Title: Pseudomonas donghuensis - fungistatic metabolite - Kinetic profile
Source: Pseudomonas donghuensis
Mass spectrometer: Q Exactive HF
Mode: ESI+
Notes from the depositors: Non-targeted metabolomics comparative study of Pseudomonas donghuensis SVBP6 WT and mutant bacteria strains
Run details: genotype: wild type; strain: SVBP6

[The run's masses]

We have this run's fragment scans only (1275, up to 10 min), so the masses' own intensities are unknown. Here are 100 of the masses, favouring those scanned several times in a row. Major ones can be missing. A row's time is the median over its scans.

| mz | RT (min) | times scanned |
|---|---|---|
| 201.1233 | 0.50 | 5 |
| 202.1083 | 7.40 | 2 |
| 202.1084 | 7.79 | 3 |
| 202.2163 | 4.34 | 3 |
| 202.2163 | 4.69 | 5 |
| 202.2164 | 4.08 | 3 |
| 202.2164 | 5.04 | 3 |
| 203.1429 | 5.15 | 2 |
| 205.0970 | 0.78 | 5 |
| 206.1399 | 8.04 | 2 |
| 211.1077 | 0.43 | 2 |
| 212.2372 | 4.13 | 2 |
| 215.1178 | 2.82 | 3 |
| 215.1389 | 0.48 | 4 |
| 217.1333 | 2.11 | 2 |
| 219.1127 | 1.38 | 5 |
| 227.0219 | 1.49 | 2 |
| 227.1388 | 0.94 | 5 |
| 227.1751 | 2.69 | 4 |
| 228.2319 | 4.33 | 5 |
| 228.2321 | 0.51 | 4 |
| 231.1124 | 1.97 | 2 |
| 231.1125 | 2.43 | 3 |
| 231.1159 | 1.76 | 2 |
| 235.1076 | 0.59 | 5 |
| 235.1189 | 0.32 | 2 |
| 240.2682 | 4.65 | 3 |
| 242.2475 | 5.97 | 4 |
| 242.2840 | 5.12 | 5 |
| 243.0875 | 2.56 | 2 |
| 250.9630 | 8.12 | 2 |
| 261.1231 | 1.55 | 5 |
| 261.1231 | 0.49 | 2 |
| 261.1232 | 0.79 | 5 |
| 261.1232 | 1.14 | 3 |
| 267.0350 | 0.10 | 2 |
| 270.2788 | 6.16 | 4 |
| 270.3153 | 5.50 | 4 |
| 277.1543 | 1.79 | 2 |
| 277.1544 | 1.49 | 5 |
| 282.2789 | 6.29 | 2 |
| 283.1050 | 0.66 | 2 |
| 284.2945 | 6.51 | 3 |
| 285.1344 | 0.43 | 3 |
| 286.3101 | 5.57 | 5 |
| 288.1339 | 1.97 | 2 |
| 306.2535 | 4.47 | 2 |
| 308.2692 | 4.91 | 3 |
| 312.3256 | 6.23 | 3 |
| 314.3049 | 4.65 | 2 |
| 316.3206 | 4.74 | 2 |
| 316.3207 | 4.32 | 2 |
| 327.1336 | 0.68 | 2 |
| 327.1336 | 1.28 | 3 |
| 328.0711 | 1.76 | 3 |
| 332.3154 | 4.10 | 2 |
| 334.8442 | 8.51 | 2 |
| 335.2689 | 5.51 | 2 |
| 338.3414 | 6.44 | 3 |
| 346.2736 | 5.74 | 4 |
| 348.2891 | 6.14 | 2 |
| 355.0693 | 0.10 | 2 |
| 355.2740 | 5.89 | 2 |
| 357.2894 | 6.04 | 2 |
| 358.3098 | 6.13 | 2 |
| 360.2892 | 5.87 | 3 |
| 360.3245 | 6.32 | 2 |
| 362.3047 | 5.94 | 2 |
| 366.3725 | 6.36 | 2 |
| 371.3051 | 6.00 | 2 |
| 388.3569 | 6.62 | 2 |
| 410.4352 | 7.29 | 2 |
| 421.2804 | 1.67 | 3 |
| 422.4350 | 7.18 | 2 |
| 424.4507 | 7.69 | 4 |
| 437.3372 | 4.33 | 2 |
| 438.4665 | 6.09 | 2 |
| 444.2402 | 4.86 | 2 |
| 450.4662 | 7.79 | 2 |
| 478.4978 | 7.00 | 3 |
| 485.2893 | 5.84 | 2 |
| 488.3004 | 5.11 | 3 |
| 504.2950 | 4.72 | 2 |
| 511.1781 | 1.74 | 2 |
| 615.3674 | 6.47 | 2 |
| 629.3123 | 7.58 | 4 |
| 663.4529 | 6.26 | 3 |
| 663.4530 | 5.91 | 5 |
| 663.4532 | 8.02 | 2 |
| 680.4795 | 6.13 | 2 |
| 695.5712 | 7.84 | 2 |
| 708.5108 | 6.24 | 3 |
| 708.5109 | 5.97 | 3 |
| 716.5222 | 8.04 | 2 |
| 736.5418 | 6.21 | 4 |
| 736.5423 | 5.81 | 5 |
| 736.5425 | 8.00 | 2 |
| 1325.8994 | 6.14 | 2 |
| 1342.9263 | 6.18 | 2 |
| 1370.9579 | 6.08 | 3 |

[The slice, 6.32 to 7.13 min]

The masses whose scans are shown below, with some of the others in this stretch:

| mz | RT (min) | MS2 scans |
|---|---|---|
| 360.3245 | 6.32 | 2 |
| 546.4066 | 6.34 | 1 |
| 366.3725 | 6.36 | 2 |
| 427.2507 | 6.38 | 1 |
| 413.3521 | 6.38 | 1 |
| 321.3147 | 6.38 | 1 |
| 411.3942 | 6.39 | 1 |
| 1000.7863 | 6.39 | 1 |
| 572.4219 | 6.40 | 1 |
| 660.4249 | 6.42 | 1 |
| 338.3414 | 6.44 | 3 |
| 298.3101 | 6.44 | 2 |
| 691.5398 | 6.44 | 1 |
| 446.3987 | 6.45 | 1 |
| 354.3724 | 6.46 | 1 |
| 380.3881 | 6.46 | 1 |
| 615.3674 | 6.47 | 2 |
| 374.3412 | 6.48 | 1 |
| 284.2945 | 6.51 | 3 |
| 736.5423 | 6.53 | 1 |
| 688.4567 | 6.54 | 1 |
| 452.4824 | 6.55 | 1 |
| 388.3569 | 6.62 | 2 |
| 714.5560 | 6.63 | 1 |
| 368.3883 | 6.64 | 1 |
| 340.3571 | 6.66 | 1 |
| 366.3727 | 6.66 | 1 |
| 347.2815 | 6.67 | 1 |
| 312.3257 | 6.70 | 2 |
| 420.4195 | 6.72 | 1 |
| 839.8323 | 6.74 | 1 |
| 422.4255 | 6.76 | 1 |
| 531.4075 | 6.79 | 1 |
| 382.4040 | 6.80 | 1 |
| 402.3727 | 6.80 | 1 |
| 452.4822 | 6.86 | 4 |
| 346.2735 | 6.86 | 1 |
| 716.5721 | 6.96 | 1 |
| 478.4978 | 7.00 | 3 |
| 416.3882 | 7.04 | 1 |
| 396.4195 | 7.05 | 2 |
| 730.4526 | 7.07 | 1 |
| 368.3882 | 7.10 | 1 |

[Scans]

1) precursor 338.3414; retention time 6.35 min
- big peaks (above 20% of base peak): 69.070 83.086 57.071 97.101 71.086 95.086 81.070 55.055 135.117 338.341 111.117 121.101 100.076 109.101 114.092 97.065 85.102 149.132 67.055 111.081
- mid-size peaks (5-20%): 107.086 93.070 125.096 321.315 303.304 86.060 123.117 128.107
Ion formula C22H44NO+; adduct and structure open. May be an in-source fragment. Estimated probability 1.00.
Peaks:
- m/z 338.341 C22H44NO+ precursor
- m/z 321.315 C22H41O+ loss of NH3
- m/z 303.304 C22H39+ loss of H2O + NH3
- m/z 149.132 C11H17+
- m/z 135.117 C10H15+
- m/z 128.107 C7H14NO+
- m/z 125.096 C8H13O+
- m/z 123.117 C9H15+
- m/z 121.101 C9H13+
- m/z 114.092 C6H12NO+
- m/z 111.117 C8H15+
- m/z 111.081 C7H11O+
- m/z 109.101 C8H13+
- m/z 107.086 C8H11+
- m/z 100.076 C5H10NO+
- m/z 97.101 C7H13+
- m/z 97.065 C6H9O+
- m/z 95.086 C7H11+
- m/z 93.070 C7H9+
- m/z 86.060 C4H8NO+
- m/z 85.102 C6H13+
- m/z 83.086 C6H11+
- m/z 81.070 C6H9+
- m/z 71.086 C5H11+
- m/z 69.070 C5H9+
- m/z 67.055 C5H7+
- m/z 57.071 C4H9+
- m/z 55.055 C4H7+

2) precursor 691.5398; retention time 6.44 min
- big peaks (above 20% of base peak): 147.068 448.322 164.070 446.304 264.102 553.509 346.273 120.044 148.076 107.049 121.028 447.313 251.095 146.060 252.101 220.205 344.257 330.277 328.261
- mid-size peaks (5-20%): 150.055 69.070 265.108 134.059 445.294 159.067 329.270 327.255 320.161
By mass alone: 150.055 C8H8NO2+, 146.060 C9H8NO+, 107.049 C7H7O+, 69.070 C5H9+.

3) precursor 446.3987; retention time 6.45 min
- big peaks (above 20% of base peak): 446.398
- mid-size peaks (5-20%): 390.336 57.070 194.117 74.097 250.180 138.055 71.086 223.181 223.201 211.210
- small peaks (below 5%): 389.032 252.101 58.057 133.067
Tentative composition C29H52NO2+. Estimated probability 0.89.
Peaks:
- m/z 446.398 C29H52NO2+ precursor
- m/z 390.336 C25H44NO2+ loss of C4H8
- m/z 250.180 C15H24NO2+ loss of C14H28
- m/z 194.117 C11H16NO2+
- m/z 138.055 C7H8NO2+
- m/z 74.097 C4H12N+
- m/z 71.086 C5H11+
- m/z 57.070 C4H9+
Chance of each structure for C29H51NO2 [M+H]+:
- N-(2-methylpropyl)-2-octadecoxybenzamide, CCCCCCCCCCCCCCCCCCOc1ccccc1C(=O)NCC(C)C (0.14)
- N,N-diethyl-4-(16-methylheptadecoxy)benzamide, CCN(CC)C(=O)c1ccc(OCCCCCCCCCCCCCCCC(C)C)cc1 (0.05)
- 5-butoxy-2-(octadecyliminomethyl)phenol, CCCCCCCCCCCCCCCCCCN=Cc1ccc(OCCCC)cc1O (0.05)
- N,N-diethyl-2-(16-methylheptadecoxy)benzamide, CCN(CC)C(=O)c1ccccc1OCCCCCCCCCCCCCCCC(C)C (0.03)
- none of these (0.73)

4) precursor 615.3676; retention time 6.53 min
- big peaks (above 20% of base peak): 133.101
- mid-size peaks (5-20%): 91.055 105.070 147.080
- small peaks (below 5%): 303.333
Tentative formulas, best first: C39H51O6+, score 0.80. Top candidate: [M+H]+ of C39H50O6. Assuming C39H51O6+: assigned product ions: 147.080 C10H11O+, 133.101 C10H13+, 105.070 C8H9+, 91.055 C7H7+.

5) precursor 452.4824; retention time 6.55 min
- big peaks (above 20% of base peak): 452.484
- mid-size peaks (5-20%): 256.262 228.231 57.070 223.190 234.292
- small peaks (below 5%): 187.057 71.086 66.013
Likely formula C30H61NO ([M+H]+, ion C30H62NO+).

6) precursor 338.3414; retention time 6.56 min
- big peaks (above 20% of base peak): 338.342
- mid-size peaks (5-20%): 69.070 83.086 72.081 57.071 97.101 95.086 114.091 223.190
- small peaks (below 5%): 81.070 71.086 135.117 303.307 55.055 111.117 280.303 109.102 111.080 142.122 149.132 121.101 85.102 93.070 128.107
Likely formula C22H43NO ([M+H]+, ion C22H44NO+). Estimated probability 0.74.
Peaks:
- m/z 338.342 C22H44NO+ precursor
- m/z 149.132 C11H17+
- m/z 142.122 C8H16NO+ loss of C14H28
- m/z 135.117 C10H15+
- m/z 128.107 C7H14NO+
- m/z 121.101 C9H13+
- m/z 114.091 C6H12NO+
- m/z 111.117 C8H15+
- m/z 111.080 C7H11O+
- m/z 109.102 C8H13+
- m/z 97.101 C7H13+
- m/z 95.086 C7H11+
- m/z 93.070 C7H9+
- m/z 85.102 C6H13+
- m/z 83.086 C6H11+
- m/z 81.070 C6H9+
- m/z 72.081 C4H10N+
- m/z 71.086 C5H11+
- m/z 69.070 C5H9+
- m/z 57.071 C4H9+
- m/z 55.055 C4H7+

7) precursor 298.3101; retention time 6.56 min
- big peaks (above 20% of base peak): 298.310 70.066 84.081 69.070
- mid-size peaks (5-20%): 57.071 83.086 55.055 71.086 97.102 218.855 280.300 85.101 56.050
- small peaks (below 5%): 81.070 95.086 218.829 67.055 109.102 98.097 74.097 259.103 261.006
Likely formula C19H39NO ([M+H]+, ion C19H40NO+). Estimated probability 0.90.
Peaks:
- m/z 298.310 C19H40NO+ precursor
- m/z 280.300 C19H38N+ loss of H2O
- m/z 109.102 C8H13+
- m/z 98.097 C6H12N+
- m/z 97.102 C7H13+
- m/z 95.086 C7H11+
- m/z 85.101 C6H13+
- m/z 84.081 C5H10N+
- m/z 83.086 C6H11+
- m/z 81.070 C6H9+
- m/z 74.097 C4H12N+
- m/z 71.086 C5H11+
- m/z 70.066 C4H8N+
- m/z 69.070 C5H9+
- m/z 67.055 C5H7+
- m/z 57.071 C4H9+
- m/z 56.050 C3H6N+
- m/z 55.055 C4H7+

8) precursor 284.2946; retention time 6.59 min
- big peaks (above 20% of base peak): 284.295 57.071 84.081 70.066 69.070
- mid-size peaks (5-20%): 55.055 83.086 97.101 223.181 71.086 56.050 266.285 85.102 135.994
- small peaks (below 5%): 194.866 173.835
Likely formula C18H37NO ([M+H]+, ion C18H38NO+). Estimated probability 0.88.
Peaks:
- m/z 284.295 C18H38NO+ precursor
- m/z 266.285 C18H36N+ loss of H2O
- m/z 97.101 C7H13+ loss of C11H25NO
- m/z 85.102 C6H13+ loss of C12H25NO
- m/z 84.081 C5H10N+
- m/z 83.086 C6H11+
- m/z 71.086 C5H11+
- m/z 70.066 C4H8N+
- m/z 69.070 C5H9+
- m/z 57.071 C4H9+
- m/z 56.050 C3H6N+
- m/z 55.055 C4H7+
Chance of each structure for C18H37NO [M+H]+:
- N-octadecylidenehydroxylamine, CCCCCCCCCCCCCCCCCC=NO (0.18)
- none of these (0.82)

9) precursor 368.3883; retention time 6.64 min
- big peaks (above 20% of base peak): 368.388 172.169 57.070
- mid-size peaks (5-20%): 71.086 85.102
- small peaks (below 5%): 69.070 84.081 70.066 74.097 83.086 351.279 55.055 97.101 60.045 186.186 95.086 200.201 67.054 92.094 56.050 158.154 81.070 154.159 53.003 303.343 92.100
Likely formula C24H49NO ([M+H]+, ion C24H50NO+). Estimated probability 0.92.
Peaks:
- m/z 368.388 C24H50NO+ precursor
- m/z 186.186 C11H24NO+ loss of C13H26
- m/z 172.169 C10H22NO+ loss of C14H28
- m/z 97.101 C7H13+
- m/z 95.086 C7H11+
- m/z 85.102 C6H13+
- m/z 84.081 C5H10N+
- m/z 83.086 C6H11+
- m/z 74.097 C4H12N+
- m/z 71.086 C5H11+
- m/z 70.066 C4H8N+
- m/z 69.070 C5H9+
- m/z 60.045 C2H6NO+
- m/z 57.070 C4H9+
- m/z 55.055 C4H7+

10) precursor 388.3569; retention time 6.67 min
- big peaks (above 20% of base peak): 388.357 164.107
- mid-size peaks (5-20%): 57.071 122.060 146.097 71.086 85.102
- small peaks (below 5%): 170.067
Likely formula C26H45NO ([M+H]+, ion C26H46NO+). Estimated probability 0.74.
Peaks:
- m/z 388.357 C26H46NO+ precursor
- m/z 164.107 C10H14NO+
- m/z 146.097 C10H12N+
- m/z 122.060 C7H8NO+
- m/z 85.102 C6H13+
- m/z 71.086 C5H11+
- m/z 57.071 C4H9+

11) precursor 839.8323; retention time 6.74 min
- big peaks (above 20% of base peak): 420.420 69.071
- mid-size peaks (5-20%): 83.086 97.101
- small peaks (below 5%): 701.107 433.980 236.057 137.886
Possibly a dimer of the ion at 420.420. By mass alone: 97.101 C7H13+, 83.086 C6H11+.

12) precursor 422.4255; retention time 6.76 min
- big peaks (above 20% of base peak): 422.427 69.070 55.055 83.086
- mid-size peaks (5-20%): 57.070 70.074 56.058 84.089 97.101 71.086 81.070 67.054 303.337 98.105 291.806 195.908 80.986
By mass alone: 97.101 C7H13+, 83.086 C6H11+, 81.070 C6H9+, 71.086 C5H11+, 69.070 C5H9+, 67.054 C5H7+, 57.070 C4H9+.

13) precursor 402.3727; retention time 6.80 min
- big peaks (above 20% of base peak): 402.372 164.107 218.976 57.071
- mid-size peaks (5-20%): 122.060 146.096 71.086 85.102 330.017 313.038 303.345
Likely formula C27H47NO ([M+H]+, ion C27H48NO+). Estimated probability 0.91.
Peaks:
- m/z 402.372 C27H48NO+ precursor
- m/z 164.107 C10H14NO+
- m/z 146.096 C10H12N+
- m/z 122.060 C7H8NO+
- m/z 85.102 C6H13+
- m/z 71.086 C5H11+
- m/z 57.071 C4H9+

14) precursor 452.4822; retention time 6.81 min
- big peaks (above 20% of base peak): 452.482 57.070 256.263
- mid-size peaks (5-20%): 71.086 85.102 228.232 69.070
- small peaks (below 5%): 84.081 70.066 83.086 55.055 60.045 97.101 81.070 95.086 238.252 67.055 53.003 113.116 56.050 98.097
Likely formula C30H61NO ([M+H]+, ion C30H62NO+). Estimated probability 0.92.
Peaks:
- m/z 452.482 C30H62NO+ precursor
- m/z 256.263 C16H34NO+ loss of C14H28
- m/z 238.252 C16H32N+
- m/z 228.232 C14H30NO+
- m/z 97.101 C7H13+
- m/z 95.086 C7H11+
- m/z 85.102 C6H13+
- m/z 84.081 C5H10N+
- m/z 83.086 C6H11+
- m/z 81.070 C6H9+
- m/z 71.086 C5H11+
- m/z 70.066 C4H8N+
- m/z 69.070 C5H9+
- m/z 60.045 C2H6NO+
- m/z 57.070 C4H9+
- m/z 55.055 C4H7+
Chance of each structure for C30H61NO [M+H]+:
- N,N-di(tetradecyl)acetamide, CCCCCCCCCCCCCCN(CCCCCCCCCCCCCC)C(C)=O (0.07)
- N-pentadecyl-N-tetradecylformamide, CCCCCCCCCCCCCCCN(C=O)CCCCCCCCCCCCCC (0.04)
- N-tetradecylhexadecanamide, CCCCCCCCCCCCCCCC(=O)NCCCCCCCCCCCCCC (0.04)
- none of these (0.85)

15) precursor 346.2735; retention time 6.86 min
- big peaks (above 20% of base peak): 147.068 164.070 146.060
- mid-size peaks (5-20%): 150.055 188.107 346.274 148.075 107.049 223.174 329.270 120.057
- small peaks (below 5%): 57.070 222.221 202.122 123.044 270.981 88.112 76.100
Ion formula C22H36NO2+; adduct and structure open. Estimated probability 0.97.
Peaks:
- m/z 346.274 C22H36NO2+ precursor
- m/z 188.107 C12H14NO+ loss of C10H22O
- m/z 164.070 C9H10NO2+ loss of C13H26
- m/z 150.055 C8H8NO2+ loss of C14H28
- m/z 148.075 C9H10NO+ loss of C13H26O
- m/z 147.068 C9H9NO+•
- m/z 146.060 C9H8NO+
- m/z 107.049 C7H7O+
- m/z 57.070 C4H9+

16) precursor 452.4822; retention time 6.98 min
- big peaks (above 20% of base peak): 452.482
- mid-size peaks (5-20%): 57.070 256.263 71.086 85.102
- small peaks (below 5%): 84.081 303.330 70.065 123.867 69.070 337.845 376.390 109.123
Likely formula C30H61NO ([M+H]+, ion C30H62NO+). Estimated probability 0.89.
Peaks:
- m/z 452.482 C30H62NO+ precursor
- m/z 256.263 C16H34NO+ loss of C14H28
- m/z 85.102 C6H13+
- m/z 84.081 C5H10N+
- m/z 71.086 C5H11+
- m/z 70.065 C4H8N+
- m/z 69.070 C5H9+
- m/z 57.070 C4H9+
Chance of each structure for C30H61NO [M+H]+:
- N,N-di(tetradecyl)acetamide, CCCCCCCCCCCCCCN(CCCCCCCCCCCCCC)C(C)=O (0.07)
- N-pentadecyl-N-tetradecylformamide, CCCCCCCCCCCCCCCN(C=O)CCCCCCCCCCCCCC (0.04)
- N-tetradecylhexadecanamide, CCCCCCCCCCCCCCCC(=O)NCCCCCCCCCCCCCC (0.04)
- none of these (0.85)

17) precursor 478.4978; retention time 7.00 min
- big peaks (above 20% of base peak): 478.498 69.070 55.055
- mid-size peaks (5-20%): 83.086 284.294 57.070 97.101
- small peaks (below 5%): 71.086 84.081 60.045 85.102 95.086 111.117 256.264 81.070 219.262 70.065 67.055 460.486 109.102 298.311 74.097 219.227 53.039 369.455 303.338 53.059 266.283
Ion formula C32H64NO+; adduct and structure open. Estimated probability 0.95.
Peaks:
- m/z 478.498 C32H64NO+ precursor
- m/z 284.294 C18H38NO+ loss of C14H26
- m/z 256.264 C16H34NO+
- m/z 111.117 C8H15+
- m/z 109.102 C8H13+
- m/z 97.101 C7H13+
- m/z 95.086 C7H11+
- m/z 85.102 C6H13+
- m/z 84.081 C5H10N+
- m/z 83.086 C6H11+
- m/z 81.070 C6H9+
- m/z 71.086 C5H11+
- m/z 70.065 C4H8N+
- m/z 69.070 C5H9+
- m/z 67.055 C5H7+
- m/z 60.045 C2H6NO+
- m/z 57.070 C4H9+
- m/z 55.055 C4H7+

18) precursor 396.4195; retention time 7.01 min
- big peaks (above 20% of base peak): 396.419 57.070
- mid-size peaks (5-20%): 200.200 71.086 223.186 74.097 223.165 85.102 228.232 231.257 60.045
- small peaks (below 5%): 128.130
Likely formula C26H53NO ([M+H]+, ion C26H54NO+). Estimated probability 0.88.
Peaks:
- m/z 396.419 C26H54NO+ precursor
- m/z 228.232 C14H30NO+ loss of C12H24
- m/z 200.200 C12H26NO+ loss of C14H28
- m/z 85.102 C6H13+
- m/z 74.097 C4H12N+
- m/z 71.086 C5H11+
- m/z 60.045 C2H6NO+
- m/z 57.070 C4H9+

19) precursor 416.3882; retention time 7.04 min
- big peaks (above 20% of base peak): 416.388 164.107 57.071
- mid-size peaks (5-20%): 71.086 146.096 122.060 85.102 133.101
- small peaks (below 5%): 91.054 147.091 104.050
Likely formula C28H49NO ([M+H]+, ion C28H50NO+). Estimated probability 0.94.
Peaks:
- m/z 416.388 C28H50NO+ precursor
- m/z 164.107 C10H14NO+
- m/z 146.096 C10H12N+
- m/z 133.101 C10H13+
- m/z 122.060 C7H8NO+
- m/z 91.054 C7H7+
- m/z 85.102 C6H13+
- m/z 71.086 C5H11+
- m/z 57.071 C4H9+

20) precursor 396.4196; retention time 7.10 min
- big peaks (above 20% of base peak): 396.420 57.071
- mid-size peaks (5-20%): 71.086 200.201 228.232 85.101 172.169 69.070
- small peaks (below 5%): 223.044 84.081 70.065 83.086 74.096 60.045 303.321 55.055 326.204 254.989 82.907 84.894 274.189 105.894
Likely formula C26H53NO ([M+H]+, ion C26H54NO+). Estimated probability 0.92.
Peaks:
- m/z 396.420 C26H54NO+ precursor
- m/z 228.232 C14H30NO+ loss of C12H24
- m/z 200.201 C12H26NO+ loss of C14H28
- m/z 172.169 C10H22NO+
- m/z 85.101 C6H13+
- m/z 84.081 C5H10N+
- m/z 83.086 C6H11+
- m/z 74.096 C4H12N+
- m/z 71.086 C5H11+
- m/z 70.065 C4H8N+
- m/z 69.070 C5H9+
- m/z 60.045 C2H6NO+
- m/z 57.071 C4H9+
- m/z 55.055 C4H7+

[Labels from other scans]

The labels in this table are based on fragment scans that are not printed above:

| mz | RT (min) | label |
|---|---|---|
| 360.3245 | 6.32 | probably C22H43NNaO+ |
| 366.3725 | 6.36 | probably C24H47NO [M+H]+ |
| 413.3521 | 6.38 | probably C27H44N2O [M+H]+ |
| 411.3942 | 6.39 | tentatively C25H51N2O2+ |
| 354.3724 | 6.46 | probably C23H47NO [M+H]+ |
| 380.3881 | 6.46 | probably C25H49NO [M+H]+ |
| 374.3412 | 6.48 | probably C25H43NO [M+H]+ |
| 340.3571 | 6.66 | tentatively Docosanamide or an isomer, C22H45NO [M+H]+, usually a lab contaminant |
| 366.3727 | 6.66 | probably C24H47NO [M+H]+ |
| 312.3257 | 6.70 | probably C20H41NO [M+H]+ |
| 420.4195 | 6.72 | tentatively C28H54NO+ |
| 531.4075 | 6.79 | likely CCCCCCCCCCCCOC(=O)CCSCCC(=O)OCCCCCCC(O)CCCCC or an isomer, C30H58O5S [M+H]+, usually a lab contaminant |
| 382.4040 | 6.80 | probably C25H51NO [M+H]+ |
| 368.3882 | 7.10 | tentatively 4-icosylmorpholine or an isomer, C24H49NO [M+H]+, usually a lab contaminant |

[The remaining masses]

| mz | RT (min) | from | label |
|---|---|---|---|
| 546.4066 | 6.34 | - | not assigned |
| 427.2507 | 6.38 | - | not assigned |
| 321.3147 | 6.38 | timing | probably [M+H-NH3]+ of the molecule that gives 338.3414 (C22H43NO) |
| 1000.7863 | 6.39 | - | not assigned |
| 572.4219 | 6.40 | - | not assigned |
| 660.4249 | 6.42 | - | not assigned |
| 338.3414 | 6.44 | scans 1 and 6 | probably C22H43NO [M+H]+ |
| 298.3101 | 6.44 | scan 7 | probably C19H39NO [M+H]+ |
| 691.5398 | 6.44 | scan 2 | not assigned |
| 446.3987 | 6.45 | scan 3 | tentatively C29H52NO2+ |
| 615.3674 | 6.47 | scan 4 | not assigned |
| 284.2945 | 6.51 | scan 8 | probably C18H37NO [M+H]+ |
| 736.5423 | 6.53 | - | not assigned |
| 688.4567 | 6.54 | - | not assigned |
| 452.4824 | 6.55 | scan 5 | probably C30H61NO [M+H]+ |
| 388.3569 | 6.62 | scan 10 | probably C26H45NO [M+H]+ |
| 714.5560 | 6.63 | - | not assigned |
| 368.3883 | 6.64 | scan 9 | probably C24H49NO [M+H]+ |
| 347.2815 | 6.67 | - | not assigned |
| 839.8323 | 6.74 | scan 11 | not assigned |
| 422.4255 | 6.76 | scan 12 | not assigned |
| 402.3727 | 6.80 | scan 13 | probably C27H47NO [M+H]+ |
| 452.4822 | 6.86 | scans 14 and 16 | probably C30H61NO [M+H]+ |
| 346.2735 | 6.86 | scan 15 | C22H36NO2+ |
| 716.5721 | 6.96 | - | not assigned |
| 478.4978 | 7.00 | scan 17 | C32H64NO+ |
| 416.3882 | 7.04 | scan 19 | probably C28H49NO [M+H]+ |
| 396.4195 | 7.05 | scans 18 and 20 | probably C26H53NO [M+H]+ |
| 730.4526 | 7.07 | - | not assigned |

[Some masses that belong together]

- At 6.44 min, 2 masses probably come from one molecule, C22H43NO: 338.3414 [M+H]+ and 321.3147 [M+H-NH3]+.